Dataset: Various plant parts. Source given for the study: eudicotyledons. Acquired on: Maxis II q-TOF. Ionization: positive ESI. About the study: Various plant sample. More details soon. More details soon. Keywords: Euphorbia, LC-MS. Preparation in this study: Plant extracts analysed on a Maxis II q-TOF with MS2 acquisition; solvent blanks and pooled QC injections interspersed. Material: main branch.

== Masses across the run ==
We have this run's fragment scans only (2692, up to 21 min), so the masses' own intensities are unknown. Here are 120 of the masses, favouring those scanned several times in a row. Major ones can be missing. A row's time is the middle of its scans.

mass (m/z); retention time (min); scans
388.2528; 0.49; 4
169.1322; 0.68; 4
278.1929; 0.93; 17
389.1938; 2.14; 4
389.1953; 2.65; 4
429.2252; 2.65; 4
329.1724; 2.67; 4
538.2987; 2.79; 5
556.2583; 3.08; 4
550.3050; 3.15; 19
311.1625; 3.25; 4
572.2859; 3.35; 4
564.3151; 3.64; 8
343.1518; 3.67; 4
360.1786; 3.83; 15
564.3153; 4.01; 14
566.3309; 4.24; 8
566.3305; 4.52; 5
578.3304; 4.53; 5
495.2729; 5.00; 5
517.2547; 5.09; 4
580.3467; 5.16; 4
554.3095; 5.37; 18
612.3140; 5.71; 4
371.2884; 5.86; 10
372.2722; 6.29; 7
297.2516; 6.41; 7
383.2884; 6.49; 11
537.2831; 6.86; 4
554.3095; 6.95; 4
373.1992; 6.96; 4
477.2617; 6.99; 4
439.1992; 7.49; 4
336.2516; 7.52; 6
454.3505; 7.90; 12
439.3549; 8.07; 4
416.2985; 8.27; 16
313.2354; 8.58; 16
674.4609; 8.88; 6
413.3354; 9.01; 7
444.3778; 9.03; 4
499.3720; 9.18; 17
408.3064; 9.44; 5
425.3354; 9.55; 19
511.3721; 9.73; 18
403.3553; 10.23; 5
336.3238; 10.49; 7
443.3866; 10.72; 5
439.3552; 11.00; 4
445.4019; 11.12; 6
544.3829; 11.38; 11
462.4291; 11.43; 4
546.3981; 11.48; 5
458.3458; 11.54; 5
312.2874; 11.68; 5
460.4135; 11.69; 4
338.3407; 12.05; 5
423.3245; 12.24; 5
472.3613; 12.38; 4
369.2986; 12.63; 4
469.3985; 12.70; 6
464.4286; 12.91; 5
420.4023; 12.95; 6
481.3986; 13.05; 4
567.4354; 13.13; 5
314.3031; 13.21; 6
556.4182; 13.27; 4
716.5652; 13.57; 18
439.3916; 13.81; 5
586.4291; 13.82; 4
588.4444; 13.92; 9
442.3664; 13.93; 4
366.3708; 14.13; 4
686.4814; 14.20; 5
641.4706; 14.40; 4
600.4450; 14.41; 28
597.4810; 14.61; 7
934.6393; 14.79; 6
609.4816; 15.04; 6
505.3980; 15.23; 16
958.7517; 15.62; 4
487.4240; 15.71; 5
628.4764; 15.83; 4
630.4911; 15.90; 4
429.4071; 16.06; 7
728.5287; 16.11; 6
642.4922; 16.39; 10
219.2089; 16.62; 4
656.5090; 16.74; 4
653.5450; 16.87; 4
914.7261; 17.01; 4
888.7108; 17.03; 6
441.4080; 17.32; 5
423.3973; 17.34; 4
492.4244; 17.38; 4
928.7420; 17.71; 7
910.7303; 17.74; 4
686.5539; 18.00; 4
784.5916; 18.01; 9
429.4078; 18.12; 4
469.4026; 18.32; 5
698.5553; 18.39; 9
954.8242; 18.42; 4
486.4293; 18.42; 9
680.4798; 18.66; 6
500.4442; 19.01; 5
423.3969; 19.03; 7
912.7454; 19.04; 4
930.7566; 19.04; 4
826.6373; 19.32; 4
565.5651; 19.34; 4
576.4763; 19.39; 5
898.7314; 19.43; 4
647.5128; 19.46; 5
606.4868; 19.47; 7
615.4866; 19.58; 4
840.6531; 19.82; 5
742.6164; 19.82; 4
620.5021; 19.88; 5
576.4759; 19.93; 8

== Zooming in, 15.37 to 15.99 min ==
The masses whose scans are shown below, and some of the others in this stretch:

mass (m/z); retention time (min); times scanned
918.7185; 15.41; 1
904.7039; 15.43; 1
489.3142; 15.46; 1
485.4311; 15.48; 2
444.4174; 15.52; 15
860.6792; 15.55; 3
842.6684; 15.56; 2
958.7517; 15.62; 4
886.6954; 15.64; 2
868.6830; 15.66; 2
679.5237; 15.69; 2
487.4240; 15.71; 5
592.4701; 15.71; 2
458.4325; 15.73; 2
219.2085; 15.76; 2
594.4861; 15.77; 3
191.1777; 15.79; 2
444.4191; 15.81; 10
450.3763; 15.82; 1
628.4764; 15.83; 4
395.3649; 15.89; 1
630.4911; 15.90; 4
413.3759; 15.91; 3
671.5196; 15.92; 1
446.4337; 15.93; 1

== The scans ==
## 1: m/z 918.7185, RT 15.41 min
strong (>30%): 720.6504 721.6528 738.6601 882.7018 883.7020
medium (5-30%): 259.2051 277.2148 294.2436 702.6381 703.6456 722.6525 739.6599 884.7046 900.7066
Precursor loses 2 H2O to 882.7018, C6H12O6 to 738.6601. Formula: undetermined. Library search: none.

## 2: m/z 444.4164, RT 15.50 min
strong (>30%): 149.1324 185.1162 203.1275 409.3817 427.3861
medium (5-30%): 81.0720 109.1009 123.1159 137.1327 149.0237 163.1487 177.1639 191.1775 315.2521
Precursor loses NH3 to 427.3861, H2O + NH3 to 409.3817. Composition C30H54NO+; not identified further. This scan alone may not settle the call. Estimated probability 0.95.

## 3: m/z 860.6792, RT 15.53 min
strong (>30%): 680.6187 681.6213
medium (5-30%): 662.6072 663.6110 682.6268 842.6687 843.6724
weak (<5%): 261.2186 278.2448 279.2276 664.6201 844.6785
Precursor loses H2O to 842.6687, C6H12O6 to 680.6187. Tentatively the lipid HexCer 42:1;O5 (C48H93NO11, [M+H]+). Estimated probability 0.65.

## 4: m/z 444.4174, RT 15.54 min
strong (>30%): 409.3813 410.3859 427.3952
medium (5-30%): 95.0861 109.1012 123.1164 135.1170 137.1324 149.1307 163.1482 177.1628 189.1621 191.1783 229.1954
Precursor loses H2O + NH3 to 409.3813. Assigned product ions: 427.3952 C30H51O+, 409.3813 C30H49+, 191.1783 C14H23+. Likely formula C30H50O ([M+NH4]+, ion C30H54NO+). Estimated probability 0.88.

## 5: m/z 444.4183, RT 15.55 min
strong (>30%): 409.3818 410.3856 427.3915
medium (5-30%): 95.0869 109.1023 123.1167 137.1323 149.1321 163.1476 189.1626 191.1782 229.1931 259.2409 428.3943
Precursor loses NH3 to 427.3915, H2O + NH3 to 409.3818. Assigned product ions: 427.3915 C30H51O+, 409.3818 C30H49+. Likely formula C30H50O ([M+NH4]+, ion C30H54NO+). Estimated probability 0.88.

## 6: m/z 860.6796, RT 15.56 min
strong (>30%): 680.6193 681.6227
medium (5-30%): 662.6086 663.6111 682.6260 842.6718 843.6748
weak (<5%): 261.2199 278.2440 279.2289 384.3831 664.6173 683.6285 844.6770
Precursor loses H2O to 842.6718, C6H12O6 to 680.6193. Assigned product ions: 842.6718 C48H92NO10+, 680.6193 C42H82NO5+, 662.6086 C42H80NO4+. Tentatively the lipid HexCer 42:1;O5 (C48H93NO11, [M+H]+). Estimated probability 0.65.

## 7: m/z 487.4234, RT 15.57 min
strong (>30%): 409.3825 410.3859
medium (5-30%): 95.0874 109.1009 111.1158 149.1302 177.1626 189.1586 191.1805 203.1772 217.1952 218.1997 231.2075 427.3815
By mass alone: 111.1158 C8H15+. Tentative formulas, best first: C31H55N2O2+, score 0.14. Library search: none.

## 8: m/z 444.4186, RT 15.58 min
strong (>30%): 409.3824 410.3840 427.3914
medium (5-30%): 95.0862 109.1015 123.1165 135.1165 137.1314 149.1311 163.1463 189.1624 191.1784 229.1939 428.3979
Precursor loses NH3 to 427.3914, H2O + NH3 to 409.3824. Likely formula C30H50O ([M+NH4]+, ion C30H54NO+). Estimated probability 0.88.

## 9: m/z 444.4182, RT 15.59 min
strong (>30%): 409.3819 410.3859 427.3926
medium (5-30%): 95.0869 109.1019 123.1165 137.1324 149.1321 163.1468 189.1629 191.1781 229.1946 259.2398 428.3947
Precursor loses NH3 to 427.3926, H2O + NH3 to 409.3819. Likely formula C30H50O ([M+NH4]+, ion C30H54NO+). Estimated probability 0.88. Class: Prenol lipids.

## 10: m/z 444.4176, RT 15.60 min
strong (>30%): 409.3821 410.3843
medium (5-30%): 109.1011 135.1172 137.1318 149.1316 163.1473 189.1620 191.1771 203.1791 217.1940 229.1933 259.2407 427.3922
Precursor loses NH3 to 427.3922, H2O + NH3 to 409.3821. Peaks explained: 427.3922 C30H51O+, 409.3821 C30H49+, 191.1771 C14H23+, 163.1473 C12H19+, 149.1316 C11H17+, 109.1011 C8H13+. Likely formula C30H50O ([M+NH4]+, ion C30H54NO+). Estimated probability 0.88.

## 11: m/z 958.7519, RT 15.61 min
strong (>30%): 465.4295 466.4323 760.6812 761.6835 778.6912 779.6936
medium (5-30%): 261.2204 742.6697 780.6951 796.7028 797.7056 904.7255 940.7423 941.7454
Precursor loses H2O to 940.7423, C6H10O5 to 796.7028, C6H12O6 to 778.6912. Formula: undetermined. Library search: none.

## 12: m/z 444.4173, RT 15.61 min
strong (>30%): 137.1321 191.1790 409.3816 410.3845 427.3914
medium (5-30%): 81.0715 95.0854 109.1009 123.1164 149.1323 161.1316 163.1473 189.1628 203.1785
Precursor loses NH3 to 427.3914, H2O + NH3 to 409.3816. Likely formula C30H50O ([M+NH4]+, ion C30H54NO+). Estimated probability 0.88.

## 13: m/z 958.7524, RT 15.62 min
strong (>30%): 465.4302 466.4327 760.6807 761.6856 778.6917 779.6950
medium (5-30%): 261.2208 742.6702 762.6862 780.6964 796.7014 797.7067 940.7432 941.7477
Precursor loses H2O to 940.7432, C6H10O5 to 796.7014, C6H12O6 to 778.6917. Formula: undetermined. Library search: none.

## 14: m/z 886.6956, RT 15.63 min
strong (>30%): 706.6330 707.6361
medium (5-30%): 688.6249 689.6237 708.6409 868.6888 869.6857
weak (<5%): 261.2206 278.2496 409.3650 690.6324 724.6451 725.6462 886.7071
Precursor loses H2O to 868.6888, C6H12O6 to 706.6330. Probably HexCer 44:2;O5, C50H95NO11, as [M+H]+. Estimated probability 0.80.

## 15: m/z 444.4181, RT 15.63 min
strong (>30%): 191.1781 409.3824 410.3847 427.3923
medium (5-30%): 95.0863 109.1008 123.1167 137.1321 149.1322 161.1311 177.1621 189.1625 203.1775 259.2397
Precursor loses NH3 to 427.3923, H2O + NH3 to 409.3824. Likely formula C30H50O ([M+NH4]+, ion C30H54NO+). Estimated probability 0.88.

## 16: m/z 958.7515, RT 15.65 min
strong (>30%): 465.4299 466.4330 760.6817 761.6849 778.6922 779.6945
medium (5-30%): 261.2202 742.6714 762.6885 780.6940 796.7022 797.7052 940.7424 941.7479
Precursor loses H2O to 940.7424, C6H10O5 to 796.7022, C6H12O6 to 778.6922. Formula: undetermined. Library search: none.

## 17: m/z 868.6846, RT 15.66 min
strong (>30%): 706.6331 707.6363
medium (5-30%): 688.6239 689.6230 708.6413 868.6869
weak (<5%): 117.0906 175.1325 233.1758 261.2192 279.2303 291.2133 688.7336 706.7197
Appears at about the same time as scan 14, and together they fit one molecule, C50H95NO11, as [M+H]+ there and [M+H-H2O]+ here. The ion is then C50H94NO10+.

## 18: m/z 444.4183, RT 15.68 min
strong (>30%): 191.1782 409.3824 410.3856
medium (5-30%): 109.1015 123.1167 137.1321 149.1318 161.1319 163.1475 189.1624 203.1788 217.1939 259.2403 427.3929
Precursor loses NH3 to 427.3929, H2O + NH3 to 409.3824. Peaks explained: 427.3929 C30H51O+, 409.3824 C30H49+, 203.1788 C15H23+, 191.1782 C14H23+. Likely formula C30H50O ([M+NH4]+, ion C30H54NO+). Estimated probability 0.88.

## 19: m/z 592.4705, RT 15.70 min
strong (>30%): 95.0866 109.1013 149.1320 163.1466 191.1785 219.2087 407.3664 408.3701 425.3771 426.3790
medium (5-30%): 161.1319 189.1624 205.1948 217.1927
By mass alone: 95.0866 C7H11+. Tentative formulas, best first: C39H62NO3+, score 0.39. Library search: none.

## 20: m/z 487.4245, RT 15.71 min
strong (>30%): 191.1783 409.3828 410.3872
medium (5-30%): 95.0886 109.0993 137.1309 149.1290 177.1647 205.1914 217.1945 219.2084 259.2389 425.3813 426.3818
Tentative formulas, best first: C31H55N2O2+, score 0.54. The first would be C31H54N2O2 as [M+H]+. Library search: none.

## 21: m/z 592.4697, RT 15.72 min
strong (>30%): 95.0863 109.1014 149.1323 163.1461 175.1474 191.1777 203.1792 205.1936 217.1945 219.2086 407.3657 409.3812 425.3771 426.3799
By mass alone: 95.0863 C7H11+. Tentative formulas, best first: C39H62NO3+, score 0.31; C34H62N3O5+, score 0.08. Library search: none.

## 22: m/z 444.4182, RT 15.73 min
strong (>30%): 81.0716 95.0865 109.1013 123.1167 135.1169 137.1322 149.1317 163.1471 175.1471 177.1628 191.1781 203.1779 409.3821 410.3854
Precursor loses H2O + NH3 to 409.3821. Likely formula C30H50O ([M+NH4]+, ion C30H54NO+). Estimated probability 0.87.

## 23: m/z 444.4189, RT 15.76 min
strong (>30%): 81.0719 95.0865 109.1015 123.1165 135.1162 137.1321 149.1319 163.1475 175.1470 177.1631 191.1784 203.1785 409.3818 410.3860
Precursor loses H2O + NH3 to 409.3818. Fragments: 409.3818 C30H49+, 191.1784 C14H23+, 177.1631 C13H21+, 163.1475 C12H19+, 149.1319 C11H17+, 137.1321 C10H17+. Likely formula C30H50O ([M+NH4]+, ion C30H54NO+). Estimated probability 0.87.

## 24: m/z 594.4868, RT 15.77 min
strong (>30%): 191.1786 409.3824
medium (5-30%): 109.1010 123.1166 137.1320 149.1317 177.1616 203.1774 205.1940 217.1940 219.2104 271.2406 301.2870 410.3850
Tentative formulas, best first: C39H64NO3+, score 0.57. If C39H64NO3+: peaks explained: 409.3824 C30H49+, 205.1940 C15H25+, 191.1786 C14H23+. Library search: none.

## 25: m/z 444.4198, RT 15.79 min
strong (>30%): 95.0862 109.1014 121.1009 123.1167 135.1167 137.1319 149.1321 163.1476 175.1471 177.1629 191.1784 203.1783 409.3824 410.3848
Precursor loses H2O + NH3 to 409.3824. Fragment formulas: 409.3824 C30H49+, 177.1629 C13H21+. Likely formula C30H50O ([M+NH4]+, ion C30H54NO+). Estimated probability 0.88.

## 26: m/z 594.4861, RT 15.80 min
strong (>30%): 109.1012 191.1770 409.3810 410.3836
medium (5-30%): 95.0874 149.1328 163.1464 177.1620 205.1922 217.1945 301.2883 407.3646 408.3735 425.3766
By mass alone: 149.1328 C11H17+. Formula: undetermined. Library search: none.

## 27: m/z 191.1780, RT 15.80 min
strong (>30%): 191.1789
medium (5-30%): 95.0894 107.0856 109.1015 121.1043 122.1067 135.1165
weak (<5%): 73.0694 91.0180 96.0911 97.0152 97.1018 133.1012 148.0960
Precursor loses C4H8 to 135.1165. Composition C14H23+; not identified further. This scan alone may not settle the call. Estimated probability 0.98.

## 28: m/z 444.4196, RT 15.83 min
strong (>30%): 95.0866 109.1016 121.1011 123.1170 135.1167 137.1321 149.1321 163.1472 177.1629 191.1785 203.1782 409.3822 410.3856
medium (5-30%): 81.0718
Precursor loses H2O + NH3 to 409.3822. Likely formula C30H50O ([M+NH4]+, ion C30H54NO+). Estimated probability 0.87. Class: Prenol lipids.

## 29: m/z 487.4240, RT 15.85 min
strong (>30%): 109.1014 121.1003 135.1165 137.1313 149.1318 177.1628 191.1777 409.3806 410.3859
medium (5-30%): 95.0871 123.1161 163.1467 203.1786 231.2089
Precursor loses C6H6 to 409.3806. Tentative composition C31H55N2O2+. Another ion of the same compound would help confirm this. Estimated probability 0.60.

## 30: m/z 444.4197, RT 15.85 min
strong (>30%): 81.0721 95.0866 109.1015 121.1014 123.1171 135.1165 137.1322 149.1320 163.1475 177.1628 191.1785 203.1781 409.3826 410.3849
Precursor loses H2O + NH3 to 409.3826. Likely formula C30H50O ([M+NH4]+, ion C30H54NO+). Estimated probability 0.86. Class: Prenol lipids.

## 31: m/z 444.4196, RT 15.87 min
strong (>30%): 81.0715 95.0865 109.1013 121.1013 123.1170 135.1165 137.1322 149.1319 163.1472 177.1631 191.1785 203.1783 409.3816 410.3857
Precursor loses H2O + NH3 to 409.3816. Likely formula C30H50O ([M+NH4]+, ion C30H54NO+). Estimated probability 0.86.

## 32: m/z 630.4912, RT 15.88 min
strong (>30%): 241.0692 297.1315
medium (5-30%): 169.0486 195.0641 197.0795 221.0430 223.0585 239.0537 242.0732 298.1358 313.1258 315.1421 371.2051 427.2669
Tentative composition C35H68NO8+. Estimated probability 0.56.

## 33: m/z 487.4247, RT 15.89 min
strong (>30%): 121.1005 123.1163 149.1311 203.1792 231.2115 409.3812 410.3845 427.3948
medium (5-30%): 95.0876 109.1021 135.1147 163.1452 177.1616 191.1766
Tentative composition C31H55N2O2+. Another ion of the same compound would help confirm this. Estimated probability 0.70.

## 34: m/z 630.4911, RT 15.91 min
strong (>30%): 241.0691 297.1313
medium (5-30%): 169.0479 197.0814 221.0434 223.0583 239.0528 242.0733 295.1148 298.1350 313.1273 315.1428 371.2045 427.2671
Assigned product ions: 315.1428 C15H23O7+, 297.1313 C15H21O6+, 295.1148 C15H19O6+, 241.0691 C11H13O6+, 239.0528 C11H11O6+, 221.0434 C11H9O5+. Tentative composition C35H68NO8+. Estimated probability 0.56.

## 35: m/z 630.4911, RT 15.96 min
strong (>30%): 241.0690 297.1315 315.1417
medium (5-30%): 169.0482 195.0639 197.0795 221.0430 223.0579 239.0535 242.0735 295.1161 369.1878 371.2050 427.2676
Tentative composition C35H68NO8+. Estimated probability 0.56.

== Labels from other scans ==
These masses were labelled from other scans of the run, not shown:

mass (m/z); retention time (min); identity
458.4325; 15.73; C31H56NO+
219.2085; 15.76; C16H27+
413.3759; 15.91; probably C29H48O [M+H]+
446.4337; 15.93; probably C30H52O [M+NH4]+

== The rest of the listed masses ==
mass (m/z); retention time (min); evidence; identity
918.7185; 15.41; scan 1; unknown
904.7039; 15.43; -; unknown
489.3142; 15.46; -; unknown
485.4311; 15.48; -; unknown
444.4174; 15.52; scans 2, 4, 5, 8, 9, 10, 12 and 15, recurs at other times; probably C30H50O [M+NH4]+ (perhaps background, or a peak's tail)
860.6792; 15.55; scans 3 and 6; tentatively HexCer 42:1;O5, C48H93NO11 [M+H]+
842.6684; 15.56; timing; probably [M+H-H2O]+ of the molecule that gives 860.6792 (tentatively HexCer 42:1;O5)
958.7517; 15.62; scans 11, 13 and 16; unknown
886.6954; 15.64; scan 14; likely HexCer 44:2;O5, C50H95NO11 [M+H]+
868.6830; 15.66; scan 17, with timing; probably [M+H-H2O]+ of the molecule that gives 886.6954 (likely HexCer 44:2;O5)
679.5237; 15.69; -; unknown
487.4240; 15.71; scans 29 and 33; tentatively C31H55N2O2+
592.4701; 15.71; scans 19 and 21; unknown
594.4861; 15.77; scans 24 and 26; unknown
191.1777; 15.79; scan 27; probably C14H23+
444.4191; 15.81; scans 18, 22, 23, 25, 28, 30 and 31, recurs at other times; probably C30H50O [M+NH4]+ (perhaps background, or a peak's tail)
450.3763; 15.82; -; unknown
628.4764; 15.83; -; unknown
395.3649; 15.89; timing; probably [M+H-H2O]+ of the molecule that gives 413.3759 (C29H48O)
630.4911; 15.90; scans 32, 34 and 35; tentatively C35H68NO8+
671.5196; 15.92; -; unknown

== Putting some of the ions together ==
- At 15.55 min, 2 masses probably come from one molecule, tentatively HexCer 42:1;O5 (C48H93NO11): 860.6792 [M+H]+ and 842.6684 [M+H-H2O]+.
- At 15.64 min, 2 masses probably come from one molecule, likely HexCer 44:2;O5 (C50H95NO11): 886.6954 [M+H]+ and 868.6830 [M+H-H2O]+.
- At 15.91 min, 2 masses probably come from one molecule, C29H48O: 413.3759 [M+H]+ and 395.3649 [M+H-H2O]+.